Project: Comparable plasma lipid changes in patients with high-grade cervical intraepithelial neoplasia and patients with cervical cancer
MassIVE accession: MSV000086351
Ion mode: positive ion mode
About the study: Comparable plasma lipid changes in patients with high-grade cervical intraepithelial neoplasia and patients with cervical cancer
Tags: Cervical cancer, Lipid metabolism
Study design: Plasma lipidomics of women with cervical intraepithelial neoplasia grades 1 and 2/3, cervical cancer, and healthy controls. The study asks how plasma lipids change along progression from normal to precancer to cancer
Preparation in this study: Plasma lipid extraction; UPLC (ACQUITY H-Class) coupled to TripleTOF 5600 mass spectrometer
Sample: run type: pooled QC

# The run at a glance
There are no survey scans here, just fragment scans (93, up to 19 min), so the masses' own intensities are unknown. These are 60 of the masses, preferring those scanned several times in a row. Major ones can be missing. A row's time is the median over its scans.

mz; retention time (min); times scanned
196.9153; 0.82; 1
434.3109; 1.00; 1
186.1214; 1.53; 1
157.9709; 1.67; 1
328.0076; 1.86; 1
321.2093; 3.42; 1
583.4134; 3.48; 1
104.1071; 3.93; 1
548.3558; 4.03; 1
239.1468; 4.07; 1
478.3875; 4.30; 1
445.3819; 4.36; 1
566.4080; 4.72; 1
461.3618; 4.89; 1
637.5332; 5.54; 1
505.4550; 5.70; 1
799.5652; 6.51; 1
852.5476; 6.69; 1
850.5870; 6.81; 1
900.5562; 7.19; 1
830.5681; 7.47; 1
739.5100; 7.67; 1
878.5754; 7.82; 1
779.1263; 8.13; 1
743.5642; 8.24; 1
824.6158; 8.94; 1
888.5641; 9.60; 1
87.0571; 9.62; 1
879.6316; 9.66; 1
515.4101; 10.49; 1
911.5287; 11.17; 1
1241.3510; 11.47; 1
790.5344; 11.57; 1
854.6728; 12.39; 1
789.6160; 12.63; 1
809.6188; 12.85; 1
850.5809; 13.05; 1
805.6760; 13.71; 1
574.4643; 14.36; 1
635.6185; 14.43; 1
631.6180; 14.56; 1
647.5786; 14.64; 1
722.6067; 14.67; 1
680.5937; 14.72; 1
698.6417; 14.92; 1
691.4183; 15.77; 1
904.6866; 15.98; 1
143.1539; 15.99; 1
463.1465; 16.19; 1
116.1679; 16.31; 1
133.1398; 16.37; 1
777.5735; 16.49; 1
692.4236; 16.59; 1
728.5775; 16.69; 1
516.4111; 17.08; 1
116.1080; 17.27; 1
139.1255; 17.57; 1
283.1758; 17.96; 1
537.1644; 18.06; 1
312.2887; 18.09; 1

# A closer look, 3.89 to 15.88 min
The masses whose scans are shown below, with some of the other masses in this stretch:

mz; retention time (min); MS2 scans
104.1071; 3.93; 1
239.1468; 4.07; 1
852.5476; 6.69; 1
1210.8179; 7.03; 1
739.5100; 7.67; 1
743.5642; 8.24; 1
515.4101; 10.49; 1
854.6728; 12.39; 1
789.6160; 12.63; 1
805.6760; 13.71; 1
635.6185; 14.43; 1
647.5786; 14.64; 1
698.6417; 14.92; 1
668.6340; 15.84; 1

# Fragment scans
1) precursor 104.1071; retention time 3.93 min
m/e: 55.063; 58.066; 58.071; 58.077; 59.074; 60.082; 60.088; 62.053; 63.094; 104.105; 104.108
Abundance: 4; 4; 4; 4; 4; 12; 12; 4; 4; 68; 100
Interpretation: Tentatively Choline, C[N+](C)(C)CCO (C5H14NO, [M]+).

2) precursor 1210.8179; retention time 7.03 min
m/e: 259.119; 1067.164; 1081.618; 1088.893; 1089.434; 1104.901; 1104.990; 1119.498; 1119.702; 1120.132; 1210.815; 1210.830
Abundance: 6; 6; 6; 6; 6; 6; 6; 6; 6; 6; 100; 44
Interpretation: Tentative composition C61H109N11NaO12+.

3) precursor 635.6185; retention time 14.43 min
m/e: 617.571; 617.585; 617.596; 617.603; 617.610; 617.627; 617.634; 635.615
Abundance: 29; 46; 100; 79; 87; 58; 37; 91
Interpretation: Likely inorganic or metal-containing ion. Confidence 0.65.

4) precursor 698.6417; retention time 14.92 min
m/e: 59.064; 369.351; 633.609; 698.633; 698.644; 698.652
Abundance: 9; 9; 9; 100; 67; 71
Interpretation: Tentative composition C46H84NO3+. Confidence 0.47.
Peaks: 369.351 = C27H45+ | 698.644 = C46H84NO3+ (precursor) | 698.652 = C46H84NO3+ (precursor)

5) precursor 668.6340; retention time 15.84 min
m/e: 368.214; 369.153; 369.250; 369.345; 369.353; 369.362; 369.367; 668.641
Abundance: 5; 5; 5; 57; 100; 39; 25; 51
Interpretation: Composition C45H82NO2+; not identified further. Confidence 0.92.
Peaks: 369.353 = C27H45+ | 668.641 = C45H82NO2+ (precursor)

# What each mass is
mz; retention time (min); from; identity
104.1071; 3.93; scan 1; tentatively Choline, C5H14NO [M]+
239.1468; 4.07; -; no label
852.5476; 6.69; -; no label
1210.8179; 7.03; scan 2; tentatively C61H109N11NaO12+
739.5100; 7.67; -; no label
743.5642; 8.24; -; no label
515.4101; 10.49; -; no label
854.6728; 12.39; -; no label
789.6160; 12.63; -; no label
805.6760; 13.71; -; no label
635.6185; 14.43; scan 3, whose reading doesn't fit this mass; no label
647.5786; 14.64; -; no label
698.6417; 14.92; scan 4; tentatively C46H84NO3+
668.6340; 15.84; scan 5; C45H82NO2+